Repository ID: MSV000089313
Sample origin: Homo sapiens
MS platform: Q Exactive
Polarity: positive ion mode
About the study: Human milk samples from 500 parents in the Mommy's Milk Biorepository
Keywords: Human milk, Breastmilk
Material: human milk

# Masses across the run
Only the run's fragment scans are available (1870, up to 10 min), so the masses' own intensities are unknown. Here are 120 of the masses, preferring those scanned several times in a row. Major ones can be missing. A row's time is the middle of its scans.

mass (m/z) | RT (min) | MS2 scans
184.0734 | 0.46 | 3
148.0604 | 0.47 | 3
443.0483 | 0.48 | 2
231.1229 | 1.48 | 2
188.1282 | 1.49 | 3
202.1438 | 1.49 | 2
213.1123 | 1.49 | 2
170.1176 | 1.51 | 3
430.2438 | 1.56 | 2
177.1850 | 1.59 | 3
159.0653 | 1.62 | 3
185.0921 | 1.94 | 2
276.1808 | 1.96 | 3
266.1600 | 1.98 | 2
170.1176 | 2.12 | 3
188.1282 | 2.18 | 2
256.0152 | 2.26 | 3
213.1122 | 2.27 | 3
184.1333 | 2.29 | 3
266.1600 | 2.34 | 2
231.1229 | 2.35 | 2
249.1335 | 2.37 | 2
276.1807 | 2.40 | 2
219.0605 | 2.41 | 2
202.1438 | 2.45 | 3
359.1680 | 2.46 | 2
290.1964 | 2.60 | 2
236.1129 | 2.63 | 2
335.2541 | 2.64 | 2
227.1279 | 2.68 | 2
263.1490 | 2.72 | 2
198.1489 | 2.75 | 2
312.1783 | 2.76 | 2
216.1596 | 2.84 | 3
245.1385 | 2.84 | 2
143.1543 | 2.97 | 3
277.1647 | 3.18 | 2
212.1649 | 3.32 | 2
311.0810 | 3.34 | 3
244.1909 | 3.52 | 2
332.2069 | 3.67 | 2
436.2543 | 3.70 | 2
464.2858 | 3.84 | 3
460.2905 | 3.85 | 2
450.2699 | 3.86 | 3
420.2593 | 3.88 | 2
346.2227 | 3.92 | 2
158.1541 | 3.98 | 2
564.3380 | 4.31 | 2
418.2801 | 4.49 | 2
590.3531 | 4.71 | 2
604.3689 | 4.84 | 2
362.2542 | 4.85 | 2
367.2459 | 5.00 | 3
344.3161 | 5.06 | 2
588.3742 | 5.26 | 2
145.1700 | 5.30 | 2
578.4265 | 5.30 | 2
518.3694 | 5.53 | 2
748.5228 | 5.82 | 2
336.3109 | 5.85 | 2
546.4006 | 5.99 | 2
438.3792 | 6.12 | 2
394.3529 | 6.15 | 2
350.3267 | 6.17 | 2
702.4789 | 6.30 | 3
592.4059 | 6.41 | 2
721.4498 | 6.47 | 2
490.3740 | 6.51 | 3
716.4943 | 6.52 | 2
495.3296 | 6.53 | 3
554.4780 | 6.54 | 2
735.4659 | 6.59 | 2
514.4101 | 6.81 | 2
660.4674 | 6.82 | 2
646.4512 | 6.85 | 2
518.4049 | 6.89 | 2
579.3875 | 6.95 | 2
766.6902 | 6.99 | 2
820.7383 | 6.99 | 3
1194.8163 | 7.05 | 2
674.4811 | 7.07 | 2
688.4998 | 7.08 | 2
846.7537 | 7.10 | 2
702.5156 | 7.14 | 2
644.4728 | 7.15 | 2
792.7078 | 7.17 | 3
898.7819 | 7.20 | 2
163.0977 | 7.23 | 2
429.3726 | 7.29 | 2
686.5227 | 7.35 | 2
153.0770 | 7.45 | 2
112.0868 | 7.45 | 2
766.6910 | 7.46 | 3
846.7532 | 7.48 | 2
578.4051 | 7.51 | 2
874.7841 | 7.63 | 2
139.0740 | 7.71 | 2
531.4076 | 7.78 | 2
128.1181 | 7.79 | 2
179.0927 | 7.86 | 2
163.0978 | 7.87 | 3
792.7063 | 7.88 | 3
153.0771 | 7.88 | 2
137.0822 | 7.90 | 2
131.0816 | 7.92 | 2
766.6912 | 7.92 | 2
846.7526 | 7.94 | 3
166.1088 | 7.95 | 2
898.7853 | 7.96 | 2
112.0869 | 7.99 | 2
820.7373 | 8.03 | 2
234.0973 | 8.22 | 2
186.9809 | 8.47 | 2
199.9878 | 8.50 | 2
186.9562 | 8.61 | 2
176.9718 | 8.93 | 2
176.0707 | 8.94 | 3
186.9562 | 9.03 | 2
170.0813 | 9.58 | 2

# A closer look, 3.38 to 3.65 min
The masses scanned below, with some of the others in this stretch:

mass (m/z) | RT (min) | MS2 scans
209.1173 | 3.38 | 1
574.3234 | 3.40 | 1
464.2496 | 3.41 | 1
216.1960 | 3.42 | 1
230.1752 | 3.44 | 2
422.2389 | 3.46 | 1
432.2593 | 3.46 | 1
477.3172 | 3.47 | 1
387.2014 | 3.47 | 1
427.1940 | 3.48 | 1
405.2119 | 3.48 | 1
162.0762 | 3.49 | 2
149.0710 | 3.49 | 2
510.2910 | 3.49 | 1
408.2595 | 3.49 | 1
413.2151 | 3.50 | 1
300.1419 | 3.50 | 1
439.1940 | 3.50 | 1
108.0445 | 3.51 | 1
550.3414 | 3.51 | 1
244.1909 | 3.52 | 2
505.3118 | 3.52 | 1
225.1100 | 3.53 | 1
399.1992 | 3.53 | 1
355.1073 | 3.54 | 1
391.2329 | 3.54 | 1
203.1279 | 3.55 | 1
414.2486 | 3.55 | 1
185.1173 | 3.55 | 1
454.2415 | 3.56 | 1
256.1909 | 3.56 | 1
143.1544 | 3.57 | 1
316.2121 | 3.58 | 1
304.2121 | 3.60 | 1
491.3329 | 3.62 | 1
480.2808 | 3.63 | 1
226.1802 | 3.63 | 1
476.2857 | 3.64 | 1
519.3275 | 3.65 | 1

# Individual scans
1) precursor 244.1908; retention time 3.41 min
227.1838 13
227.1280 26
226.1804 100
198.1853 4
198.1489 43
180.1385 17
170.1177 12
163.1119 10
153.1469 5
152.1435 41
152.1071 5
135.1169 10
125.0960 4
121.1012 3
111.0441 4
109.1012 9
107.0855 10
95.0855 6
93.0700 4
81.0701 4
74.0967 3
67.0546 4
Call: Composition C13H26NO3+; not identified further.
Peak assignments:
  81.0701 C6H9+ (C7H17NO3 lost)
  93.0700 C7H9+
  95.0855 C7H11+ (C6H15NO3 lost)
  107.0855 C8H11+
  109.1012 C8H13+ (C5H13NO3 lost)
  125.0960 C8H13O+ (C5H13NO2 lost)
  135.1169 C10H15+
  152.1435 C10H18N+ (C3H8O3 lost)
  163.1119 C11H15O+
  170.1177 C9H16NO2+ (C4H10O lost)
  180.1385 C11H18NO+
  198.1489 C11H20NO2+ (C2H6O lost)
  198.1853 C12H24NO+ (CH2O2 lost)
  226.1804 C13H24NO2+ (H2O lost)

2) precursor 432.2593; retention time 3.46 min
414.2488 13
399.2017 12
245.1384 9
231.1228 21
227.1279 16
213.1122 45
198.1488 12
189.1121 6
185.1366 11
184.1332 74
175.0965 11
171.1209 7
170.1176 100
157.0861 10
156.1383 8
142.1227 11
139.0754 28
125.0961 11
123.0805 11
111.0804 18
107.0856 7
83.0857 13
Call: Composition C21H38NO8+; not identified further.
Peak assignments:
  83.0857 C6H11+
  107.0856 C8H11+
  111.0804 C7H11O+
  123.0805 C8H11O+
  125.0961 C8H13O+
  139.0754 C8H11O2+
  142.1227 C8H16NO+
  156.1383 C9H18NO+
  157.0861 C8H13O3+
  170.1176 C9H16NO2+
  175.0965 C8H15O4+
  184.1332 C10H18NO2+
  189.1121 C9H17O4+
  198.1488 C11H20NO2+
  213.1122 C11H17O4+
  227.1279 C12H19O4+
  231.1228 C11H19O5+
  245.1384 C12H21O5+ (C9H17NO3 lost)
  414.2488 C21H36NO7+ (H2O lost)

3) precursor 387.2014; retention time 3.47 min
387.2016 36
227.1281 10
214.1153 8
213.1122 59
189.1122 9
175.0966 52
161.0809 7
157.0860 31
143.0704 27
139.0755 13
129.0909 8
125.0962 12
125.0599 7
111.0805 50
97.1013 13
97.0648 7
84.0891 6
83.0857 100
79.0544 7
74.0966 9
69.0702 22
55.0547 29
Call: Best ion formula, uncertain: C19H31O8+.
Peak assignments:
  55.0547 C4H7+
  69.0702 C5H9+
  79.0544 C6H7+
  83.0857 C6H11+
  97.0648 C6H9O+
  97.1013 C7H13+
  111.0805 C7H11O+
  125.0599 C7H9O2+
  125.0962 C8H13O+
  129.0909 C7H13O2+
  139.0755 C8H11O2+
  143.0704 C7H11O3+
  157.0860 C8H13O3+
  161.0809 C7H13O4+
  175.0966 C8H15O4+
  189.1122 C9H17O4+ (C10H14O4 lost)
  213.1122 C11H17O4+ (C8H14O4 lost)
  227.1281 C12H19O4+ (C7H12O4 lost)
  387.2016 precursor

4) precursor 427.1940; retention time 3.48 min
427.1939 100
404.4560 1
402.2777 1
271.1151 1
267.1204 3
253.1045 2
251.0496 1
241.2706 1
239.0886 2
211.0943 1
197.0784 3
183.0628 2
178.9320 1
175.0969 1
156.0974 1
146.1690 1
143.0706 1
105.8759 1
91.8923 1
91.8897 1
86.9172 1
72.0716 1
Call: Best ion formula, uncertain: C19H32NaO9+.
Peak assignments:
  143.0706 C7H11O3+
  175.0969 C8H15O4+
  183.0628 C7H12NaO4+
  197.0784 C8H14NaO4+
  211.0943 C9H16NaO4+
  239.0886 C10H16NaO5+ (C9H16O4 lost)
  253.1045 C11H18NaO5+ (C8H14O4 lost)
  267.1204 C12H20NaO5+ (C7H12O4 lost)
  271.1151 C11H20NaO6+ (C8H12O3 lost)
  427.1939 precursor

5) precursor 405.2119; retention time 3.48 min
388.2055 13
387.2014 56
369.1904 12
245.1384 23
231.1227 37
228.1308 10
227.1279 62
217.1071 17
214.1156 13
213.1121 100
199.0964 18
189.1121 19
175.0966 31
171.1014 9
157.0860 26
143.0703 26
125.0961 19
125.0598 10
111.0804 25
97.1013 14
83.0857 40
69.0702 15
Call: Best ion formula, uncertain: C19H33O9+.
Peak assignments:
  69.0702 C5H9+
  83.0857 C6H11+
  97.1013 C7H13+
  111.0804 C7H11O+
  125.0598 C7H9O2+
  125.0961 C8H13O+
  143.0703 C7H11O3+
  157.0860 C8H13O3+
  171.1014 C9H15O3+
  175.0966 C8H15O4+
  189.1121 C9H17O4+
  199.0964 C10H15O4+
  213.1121 C11H17O4+ (C8H16O5 lost)
  217.1071 C10H17O5+ (C9H16O4 lost)
  227.1279 C12H19O4+ (C7H14O5 lost)
  231.1227 C11H19O5+ (C8H14O4 lost)
  245.1384 C12H21O5+ (C7H12O4 lost)
  369.1904 C19H29O7+ (2 H2O lost)
  387.2014 C19H31O8+ (H2O lost)

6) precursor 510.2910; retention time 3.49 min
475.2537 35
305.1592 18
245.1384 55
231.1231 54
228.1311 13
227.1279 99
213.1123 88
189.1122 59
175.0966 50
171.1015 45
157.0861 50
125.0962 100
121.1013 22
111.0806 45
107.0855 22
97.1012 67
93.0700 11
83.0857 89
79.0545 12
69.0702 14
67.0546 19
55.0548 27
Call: Likely formula C23H40O11 ([M+NH4]+, ion C23H44NO11+).
Peak assignments:
  55.0548 C4H7+
  67.0546 C5H7+
  69.0702 C5H9+
  79.0545 C6H7+
  83.0857 C6H11+
  93.0700 C7H9+
  97.1012 C7H13+
  107.0855 C8H11+
  111.0806 C7H11O+
  121.1013 C9H13+
  125.0962 C8H13O+
  157.0861 C8H13O3+
  171.1015 C9H15O3+
  175.0966 C8H15O4+
  189.1122 C9H17O4+
  213.1123 C11H17O4+
  227.1279 C12H19O4+
  231.1231 C11H19O5+
  245.1384 C12H21O5+
  305.1592 C14H25O7+
  475.2537 C23H39O10+ (H2O + NH3 lost)

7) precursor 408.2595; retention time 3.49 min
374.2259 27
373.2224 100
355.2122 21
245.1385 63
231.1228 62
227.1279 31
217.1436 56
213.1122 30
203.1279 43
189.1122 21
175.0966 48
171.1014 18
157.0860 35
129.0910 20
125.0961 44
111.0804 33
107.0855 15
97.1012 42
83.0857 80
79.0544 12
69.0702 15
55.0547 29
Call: Likely formula C19H34O8 ([M+NH4]+, ion C19H38NO8+).
Peak assignments:
  55.0547 C4H7+
  69.0702 C5H9+
  79.0544 C6H7+
  83.0857 C6H11+
  97.1012 C7H13+
  107.0855 C8H11+
  111.0804 C7H11O+
  125.0961 C8H13O+
  129.0910 C7H13O2+
  157.0860 C8H13O3+
  171.1014 C9H15O3+
  175.0966 C8H15O4+
  189.1122 C9H17O4+
  203.1279 C10H19O4+
  213.1122 C11H17O4+
  217.1436 C11H21O4+ (C8H17NO4 lost)
  231.1228 C11H19O5+ (C8H19NO3 lost)
  245.1385 C12H21O5+ (C7H17NO3 lost)
  355.2122 C19H31O6+ (2 H2O + NH3 lost)
  373.2224 C19H33O7+ (H2O + NH3 lost)

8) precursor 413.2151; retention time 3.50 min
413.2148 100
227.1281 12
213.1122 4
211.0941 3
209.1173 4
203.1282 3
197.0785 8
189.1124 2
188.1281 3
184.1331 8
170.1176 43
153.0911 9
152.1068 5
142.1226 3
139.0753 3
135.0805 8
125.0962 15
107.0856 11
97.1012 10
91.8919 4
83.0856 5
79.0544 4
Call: Appears at about the same time as scan 7, and together they fit one molecule, C19H34O8, as [M+NH4]+ there and [M+Na]+ here. That would make the ion C19H34NaO8+.
Peak assignments:
  79.0544 C6H7+
  83.0856 C6H11+
  97.1012 C7H13+
  107.0856 C8H11+
  125.0962 C8H13O+
  135.0805 C9H11O+
  139.0753 C8H11O2+
  153.0911 C9H13O2+
  189.1124 C9H17O4+
  197.0785 C8H14NaO4+
  203.1282 C10H19O4+
  209.1173 C12H17O3+
  211.0941 C9H16NaO4+
  213.1122 C11H17O4+
  227.1281 C12H19O4+ (C7H15NaO4 lost)
  413.2148 precursor

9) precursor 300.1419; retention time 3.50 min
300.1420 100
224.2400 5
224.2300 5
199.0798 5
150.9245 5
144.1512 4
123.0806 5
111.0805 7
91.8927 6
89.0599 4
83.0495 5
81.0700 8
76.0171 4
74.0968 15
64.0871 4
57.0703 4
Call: Ranked ion formulas (unconfirmed): C18H22NOS+ 0.61. The first would be C18H21NOS as [M+H]+. Under C18H22NOS+: peaks explained: 123.0806 C8H11O+, 111.0805 C7H11O+, 83.0495 C5H7O+, 81.0700 C6H9+, 74.0968 C4H12N+, 57.0703 C4H9+.

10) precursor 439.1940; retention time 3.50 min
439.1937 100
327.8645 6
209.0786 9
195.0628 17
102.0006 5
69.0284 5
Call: Best ion formula, uncertain: C20H32NaO9+.
Peak assignments:
  195.0628 C8H12NaO4+
  209.0786 C9H14NaO4+
  439.1937 precursor

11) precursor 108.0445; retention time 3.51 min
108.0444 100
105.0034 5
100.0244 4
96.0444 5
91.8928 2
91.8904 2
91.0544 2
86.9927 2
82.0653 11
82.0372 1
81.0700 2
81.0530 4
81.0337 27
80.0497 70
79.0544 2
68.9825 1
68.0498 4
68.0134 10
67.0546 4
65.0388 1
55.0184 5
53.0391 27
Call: Composition C6H6NO+; not identified further.
Peak assignments:
  53.0391 C4H5+ (C2HNO lost)
  55.0184 C3H3O+ (C3H3N lost)
  68.0134 C3H2NO+ (C3H4 lost)
  80.0497 C5H6N+ (CO lost)
  81.0337 C5H5O+ (HCN lost)
  108.0444 precursor
Possible structures (probability):
  3-amino-4-hydroxycyclohexa-2,5-dien-1-one, NC1=CC(=O)C=CC1O as [M+H-H2O]+ (18%)
  Pyridine-3-carbaldehyde, O=Cc1cccnc1 as [M+H]+ (5%)
  none of these (77%)

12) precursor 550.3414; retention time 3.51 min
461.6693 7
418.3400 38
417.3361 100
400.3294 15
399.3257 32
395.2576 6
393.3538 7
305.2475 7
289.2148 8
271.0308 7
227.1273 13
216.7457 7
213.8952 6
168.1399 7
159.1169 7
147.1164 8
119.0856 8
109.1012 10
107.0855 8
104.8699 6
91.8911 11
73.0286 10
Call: Composition C27H52NO8S+; not identified further.

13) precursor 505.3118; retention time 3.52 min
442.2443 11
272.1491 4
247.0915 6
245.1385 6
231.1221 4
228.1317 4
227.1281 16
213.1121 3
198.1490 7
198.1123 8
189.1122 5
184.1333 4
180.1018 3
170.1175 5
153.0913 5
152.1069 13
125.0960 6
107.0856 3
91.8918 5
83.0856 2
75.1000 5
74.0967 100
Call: Ranked ion formulas (unconfirmed): C24H45N2O9+ 0.61. Under C24H45N2O9+: assigned ions: 442.2443 C22H36NO8+, 245.1385 C12H21O5+, 231.1221 C11H19O5+, 227.1281 C12H19O4+, 198.1490 C11H20NO2+, 198.1123 C10H16NO3+, 189.1122 C9H17O4+, 184.1333 C10H18NO2+, 170.1175 C9H16NO2+, 153.0913 C9H13O2+, 152.1069 C9H14NO+, 125.0960 C8H13O+, 74.0967 C4H12N+.

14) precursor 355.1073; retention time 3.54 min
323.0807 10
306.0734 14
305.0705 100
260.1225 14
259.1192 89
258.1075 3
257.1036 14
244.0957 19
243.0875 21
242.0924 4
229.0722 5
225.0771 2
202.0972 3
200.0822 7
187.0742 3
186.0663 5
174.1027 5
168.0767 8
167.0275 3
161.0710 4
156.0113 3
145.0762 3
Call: Likely formula C14H18N4O5S ([M+H]+, ion C14H19N4O5S+).
Peak assignments:
  168.0767 C7H10N3O2+ (C7H9NO3S lost)
  174.1027 C10H12N3+ (C4H7NO5S lost)
  186.0663 C10H8N3O+ (C4H11NO4S lost)
  200.0822 C11H10N3O+ (C3H9NO4S lost)
  229.0722 C11H9N4O2+
  242.0924 C13H12N3O2+
  243.0875 C12H11N4O2+
  244.0957 C12H12N4O2+•
  257.1036 C13H13N4O2+
  259.1192 C13H15N4O2+ (CH4O3S lost)
  305.0705 C13H13N4O3S+
  323.0807 C13H15N4O4S+ (CH4O lost)

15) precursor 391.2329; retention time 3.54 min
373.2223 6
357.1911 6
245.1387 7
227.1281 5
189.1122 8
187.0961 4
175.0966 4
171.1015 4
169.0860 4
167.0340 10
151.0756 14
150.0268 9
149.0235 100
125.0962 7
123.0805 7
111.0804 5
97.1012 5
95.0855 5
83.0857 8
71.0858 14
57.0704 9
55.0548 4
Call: Best ion formula, uncertain: C19H35O8+.
Peak assignments:
  57.0704 C4H9+
  71.0858 C5H11+
  83.0857 C6H11+
  95.0855 C7H11+
  97.1012 C7H13+
  111.0804 C7H11O+
  123.0805 C8H11O+
  125.0962 C8H13O+
  149.0235 C8H5O3+
  151.0756 C9H11O2+
  167.0340 C8H7O4+
  171.1015 C9H15O3+
  175.0966 C8H15O4+
  187.0961 C9H15O4+
  189.1122 C9H17O4+
  227.1281 C12H19O4+ (C7H16O4 lost)
  245.1387 C12H21O5+ (C7H14O3 lost)
  357.1911 C18H29O7+
  373.2223 C19H33O7+ (H2O lost)

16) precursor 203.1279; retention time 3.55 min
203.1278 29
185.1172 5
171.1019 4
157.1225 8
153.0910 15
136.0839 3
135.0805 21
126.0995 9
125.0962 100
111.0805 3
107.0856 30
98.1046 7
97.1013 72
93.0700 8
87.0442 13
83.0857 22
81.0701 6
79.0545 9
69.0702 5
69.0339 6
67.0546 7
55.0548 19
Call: Composition C10H19O4+; not identified further.
Peak assignments:
  55.0548 C4H7+ (C6H12O4 lost)
  67.0546 C5H7+ (C5H12O4 lost)
  69.0339 C4H5O+ (C6H14O3 lost)
  69.0702 C5H9+ (C5H10O4 lost)
  79.0545 C6H7+
  81.0701 C6H9+ (C4H10O4 lost)
  83.0857 C6H11+ (C4H8O4 lost)
  87.0442 C4H7O2+ (C6H12O2 lost)
  93.0700 C7H9+
  97.1013 C7H13+ (C3H6O4 lost)
  107.0856 C8H11+
  125.0962 C8H13O+ (C2H6O3 lost)
  135.0805 C9H11O+
  153.0910 C9H13O2+
  157.1225 C9H17O2+ (CH2O2 lost)
  185.1172 C10H17O3+ (H2O lost)
  203.1278 precursor

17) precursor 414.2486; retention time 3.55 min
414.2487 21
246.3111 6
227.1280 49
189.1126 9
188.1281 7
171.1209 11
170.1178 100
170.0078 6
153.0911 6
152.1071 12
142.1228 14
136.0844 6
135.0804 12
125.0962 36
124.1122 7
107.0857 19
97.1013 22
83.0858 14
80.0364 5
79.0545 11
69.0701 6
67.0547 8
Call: Best ion formula, uncertain: C21H36NO7+. This ion alone may not settle the call.
Peak assignments:
  67.0547 C5H7+
  69.0701 C5H9+
  79.0545 C6H7+
  83.0858 C6H11+
  97.1013 C7H13+
  107.0857 C8H11+
  124.1122 C8H14N+
  125.0962 C8H13O+
  135.0804 C9H11O+
  142.1228 C8H16NO+
  152.1071 C9H14NO+
  153.0911 C9H13O2+
  170.0078 C6H4NO5+
  170.1178 C9H16NO2+
  188.1281 C9H18NO3+
  189.1126 C9H17O4+
  227.1280 C12H19O4+ (C9H17NO3 lost)
  414.2487 precursor

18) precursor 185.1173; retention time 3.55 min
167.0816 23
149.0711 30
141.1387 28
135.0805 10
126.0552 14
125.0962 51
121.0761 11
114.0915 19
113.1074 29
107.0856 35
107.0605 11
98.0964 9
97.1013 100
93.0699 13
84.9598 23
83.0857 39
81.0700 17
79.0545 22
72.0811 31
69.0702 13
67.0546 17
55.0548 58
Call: Composition C10H17O3+; not identified further.
Peak assignments:
  55.0548 C4H7+ (C6H10O3 lost)
  67.0546 C5H7+ (C5H10O3 lost)
  69.0702 C5H9+ (C5H8O3 lost)
  79.0545 C6H7+ (C4H10O3 lost)
  81.0700 C6H9+ (C4H8O3 lost)
  83.0857 C6H11+ (C4H6O3 lost)
  93.0699 C7H9+ (C3H8O3 lost)
  97.1013 C7H13+ (C3H4O3 lost)
  107.0856 C8H11+ (C2H6O3 lost)
  125.0962 C8H13O+ (C2H4O2 lost)
  135.0805 C9H11O+
Possible structures for C10H18O4 [M+H-H2O]+ (probability):
  COC(=O)CCCCCCCC(=O)O (22%)
  none of these (78%)

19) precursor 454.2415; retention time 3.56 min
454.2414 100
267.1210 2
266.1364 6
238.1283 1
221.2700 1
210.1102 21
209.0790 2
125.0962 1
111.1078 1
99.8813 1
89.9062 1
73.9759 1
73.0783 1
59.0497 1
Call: Likely formula C21H37NO8 ([M+Na]+, ion C21H37NNaO8+). This ion alone may not settle the call.
Peak assignments:
  59.0497 C3H7O+
  125.0962 C8H13O+
  209.0790 C9H14NaO4+
  210.1102 C9H17NNaO3+
  238.1283 C9H20NO6+
  266.1364 C12H21NNaO4+ (C9H16O4 lost)
  267.1210 C12H20NaO5+ (C9H17NO3 lost)
  454.2414 precursor

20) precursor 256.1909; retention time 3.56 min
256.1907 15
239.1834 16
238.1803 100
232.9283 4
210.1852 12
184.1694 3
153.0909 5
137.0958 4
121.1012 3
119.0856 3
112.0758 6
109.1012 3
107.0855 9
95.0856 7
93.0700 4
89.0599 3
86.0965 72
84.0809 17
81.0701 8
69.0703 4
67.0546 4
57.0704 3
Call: Likely formula C14H25NO3 ([M+H]+, ion C14H26NO3+).
Peak assignments:
  69.0703 C5H9+ (C9H17NO3 lost)
  81.0701 C6H9+ (C8H17NO3 lost)
  84.0809 C5H10N+ (C9H16O3 lost)
  86.0965 C5H12N+ (C9H14O3 lost)
  93.0700 C7H9+ (C7H17NO3 lost)
  95.0856 C7H11+ (C7H15NO3 lost)
  107.0855 C8H11+ (C6H15NO3 lost)
  112.0758 C6H10NO+ (C8H16O2 lost)
  153.0909 C9H13O2+ (C5H13NO lost)
  210.1852 C13H24NO+ (CH2O2 lost)
  238.1803 C14H24NO2+ (H2O lost)
  256.1907 precursor
Possible structures for C14H25NO3 [M+H]+ (probability):
  O=C(O)CCCCCCCC(=O)N1CCCCC1 (in silico) (20%)
  none of these (80%)

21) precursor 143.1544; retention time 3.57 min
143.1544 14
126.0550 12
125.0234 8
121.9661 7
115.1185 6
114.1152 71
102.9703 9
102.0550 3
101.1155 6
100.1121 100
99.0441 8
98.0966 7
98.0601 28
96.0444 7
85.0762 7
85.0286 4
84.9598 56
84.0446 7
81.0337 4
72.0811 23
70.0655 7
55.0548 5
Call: Likely formula C8H18N2 ([M+H]+, ion C8H19N2+).
Peak assignments:
  55.0548 C4H7+ (C4H12N2 lost)
  70.0655 C4H8N+ (C4H11N lost)
  72.0811 C4H10N+ (C4H9N lost)
  85.0762 C4H9N2+ (C4H10 lost)
  98.0966 C6H12N+ (C2H7N lost)
  100.1121 C6H14N+ (C2H5N lost)
  143.1544 precursor

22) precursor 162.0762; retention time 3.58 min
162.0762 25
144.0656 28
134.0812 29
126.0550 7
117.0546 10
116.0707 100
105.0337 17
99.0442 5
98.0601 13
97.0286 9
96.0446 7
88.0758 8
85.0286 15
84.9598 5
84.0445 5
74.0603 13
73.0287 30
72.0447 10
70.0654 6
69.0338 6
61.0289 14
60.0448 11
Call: Composition C6H12NO4+; not identified further.
Peak assignments:
  60.0448 C2H6NO+ (C4H6O3 lost)
  61.0289 C2H5O2+ (C4H7NO2 lost)
  69.0338 C4H5O+ (C2H7NO3 lost)
  70.0654 C4H8N+ (C2H4O4 lost)
  72.0447 C3H6NO+ (C3H6O3 lost)
  73.0287 C3H5O2+ (C3H7NO2 lost)
  74.0603 C3H8NO+ (C3H4O3 lost)
  84.0445 C4H6NO+ (C2H6O3 lost)
  85.0286 C4H5O2+ (C2H7NO2 lost)
  88.0758 C4H10NO+ (C2H2O3 lost)
  96.0446 C5H6NO+
  97.0286 C5H5O2+
  98.0601 C5H8NO+ (CH2O2 + H2O lost)
  99.0442 C5H7O2+ (CH5NO2 lost)
  116.0707 C5H10NO2+ (CH2O2 lost)
  117.0546 C5H9O3+ (CH3NO lost)
  126.0550 C6H8NO2+ (2 H2O lost)
  134.0812 C5H12NO3+ (CO lost)
  144.0656 C6H10NO3+ (H2O lost)
  162.0762 precursor

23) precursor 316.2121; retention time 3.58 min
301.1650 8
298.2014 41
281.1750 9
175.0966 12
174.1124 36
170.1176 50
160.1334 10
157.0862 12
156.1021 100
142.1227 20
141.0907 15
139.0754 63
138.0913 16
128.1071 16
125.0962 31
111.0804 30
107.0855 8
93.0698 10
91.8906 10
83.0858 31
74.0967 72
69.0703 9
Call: Composition C16H30NO5+; not identified further.
Peak assignments:
  69.0703 C5H9+
  74.0967 C4H12N+
  83.0858 C6H11+
  93.0698 C7H9+
  107.0855 C8H11+
  111.0804 C7H11O+
  125.0962 C8H13O+ (C8H17NO4 lost)
  128.1071 C7H14NO+ (C9H16O4 lost)
  138.0913 C8H12NO+ (C8H18O4 lost)
  139.0754 C8H11O2+ (C8H19NO3 lost)
  141.0907 C8H13O2+ (C8H17NO3 lost)
  142.1227 C8H16NO+ (C8H14O4 lost)
  156.1021 C8H14NO2+ (C8H16O3 lost)
  157.0862 C8H13O3+ (C8H17NO2 lost)
  160.1334 C8H18NO2+ (C8H12O3 lost)
  170.1176 C9H16NO2+ (C7H14O3 lost)
  174.1124 C8H16NO3+ (C8H14O2 lost)
  175.0966 C8H15O4+ (C8H15NO lost)
  281.1750 C16H25O4+ (H2O + NH3 lost)
  298.2014 C16H28NO4+ (H2O lost)

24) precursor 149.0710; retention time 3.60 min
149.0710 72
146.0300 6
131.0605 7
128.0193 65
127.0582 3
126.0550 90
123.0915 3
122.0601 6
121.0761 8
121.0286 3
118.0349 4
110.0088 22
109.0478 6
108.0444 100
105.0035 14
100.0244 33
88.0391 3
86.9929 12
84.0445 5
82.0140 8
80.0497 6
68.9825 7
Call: Composition C8H9N2O+; not identified further. A better scan would help confirm this. Much of the strong signal is not assigned to this ion.

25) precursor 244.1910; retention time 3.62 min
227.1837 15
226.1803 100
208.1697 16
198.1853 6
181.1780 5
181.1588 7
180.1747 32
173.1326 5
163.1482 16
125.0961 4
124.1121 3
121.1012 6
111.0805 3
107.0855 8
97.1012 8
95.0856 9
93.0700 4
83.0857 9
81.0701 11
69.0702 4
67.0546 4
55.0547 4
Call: Likely formula C13H25NO3 ([M+H]+, ion C13H26NO3+). Likely class: Fatty Acyls.
Peak assignments:
  67.0546 C5H7+ (C8H19NO3 lost)
  69.0702 C5H9+ (C8H17NO3 lost)
  81.0701 C6H9+ (C7H17NO3 lost)
  83.0857 C6H11+ (C7H15NO3 lost)
  95.0856 C7H11+ (C6H15NO3 lost)
  97.1012 C7H13+ (C6H13NO3 lost)
  107.0855 C8H11+
  121.1012 C9H13+
  163.1482 C12H19+
  173.1326 C13H17+
  180.1747 C12H22N+ (CH2O2 + H2O lost)
  181.1588 C12H21O+ (CH5NO2 lost)
  198.1853 C12H24NO+ (CH2O2 lost)
  208.1697 C13H22NO+ (2 H2O lost)
  226.1803 C13H24NO2+ (H2O lost)
Possible structures for C13H25NO3 [M+H]+ (probability):
  13-amino-13-oxotridecanoic acid, NC(=O)CCCCCCCCCCCC(=O)O (in silico) (21%)
  none of these (79%)

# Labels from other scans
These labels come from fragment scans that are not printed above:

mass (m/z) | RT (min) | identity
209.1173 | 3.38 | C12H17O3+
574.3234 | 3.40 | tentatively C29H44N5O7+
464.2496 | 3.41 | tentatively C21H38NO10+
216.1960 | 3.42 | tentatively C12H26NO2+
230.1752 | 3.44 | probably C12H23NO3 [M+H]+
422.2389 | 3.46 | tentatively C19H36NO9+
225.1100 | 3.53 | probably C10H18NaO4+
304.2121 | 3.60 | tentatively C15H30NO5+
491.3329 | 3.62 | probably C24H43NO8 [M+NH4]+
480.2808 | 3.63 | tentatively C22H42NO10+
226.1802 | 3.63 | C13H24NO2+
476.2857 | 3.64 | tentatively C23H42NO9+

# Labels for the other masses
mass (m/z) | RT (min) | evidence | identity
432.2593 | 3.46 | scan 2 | C21H38NO8+
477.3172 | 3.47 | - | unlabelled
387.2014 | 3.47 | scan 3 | tentatively C19H31O8+
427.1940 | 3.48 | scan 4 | tentatively C19H32NaO9+
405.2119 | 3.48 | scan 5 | tentatively C19H33O9+
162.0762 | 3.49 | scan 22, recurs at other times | C6H12NO4+ (perhaps background, or a peak's tail)
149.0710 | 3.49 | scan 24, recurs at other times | probably C8H9N2O+ (the spectrum may be mixed) (perhaps background, or a peak's tail)
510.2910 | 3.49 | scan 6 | probably C23H40O11 [M+NH4]+
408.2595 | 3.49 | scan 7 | probably C19H34O8 [M+NH4]+
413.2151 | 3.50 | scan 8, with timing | probably [M+Na]+ of the molecule that gives 408.2595 (C19H34O8)
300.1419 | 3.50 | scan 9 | unlabelled
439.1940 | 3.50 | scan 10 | tentatively C20H32NaO9+
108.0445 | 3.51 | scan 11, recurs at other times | C6H6NO+ (perhaps background, or a peak's tail)
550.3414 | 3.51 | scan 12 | probably C27H52NO8S+
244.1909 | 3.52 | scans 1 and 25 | probably C13H25NO3 [M+H]+
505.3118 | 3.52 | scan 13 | unlabelled
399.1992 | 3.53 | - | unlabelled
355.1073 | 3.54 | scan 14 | probably C14H18N4O5S [M+H]+
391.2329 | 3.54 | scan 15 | tentatively C19H35O8+
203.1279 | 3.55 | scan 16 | C10H19O4+
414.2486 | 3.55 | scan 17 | tentatively C21H36NO7+
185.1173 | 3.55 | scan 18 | C10H17O3+
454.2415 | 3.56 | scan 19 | probably C21H37NO8 [M+Na]+
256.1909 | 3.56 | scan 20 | probably C14H25NO3 [M+H]+
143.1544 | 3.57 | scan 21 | probably C8H18N2 [M+H]+
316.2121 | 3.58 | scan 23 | C16H30NO5+
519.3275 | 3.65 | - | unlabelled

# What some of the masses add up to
- At 3.49 min, 2 masses probably come from one molecule, C19H34O8: 408.2595 [M+NH4]+ and 413.2151 [M+Na]+.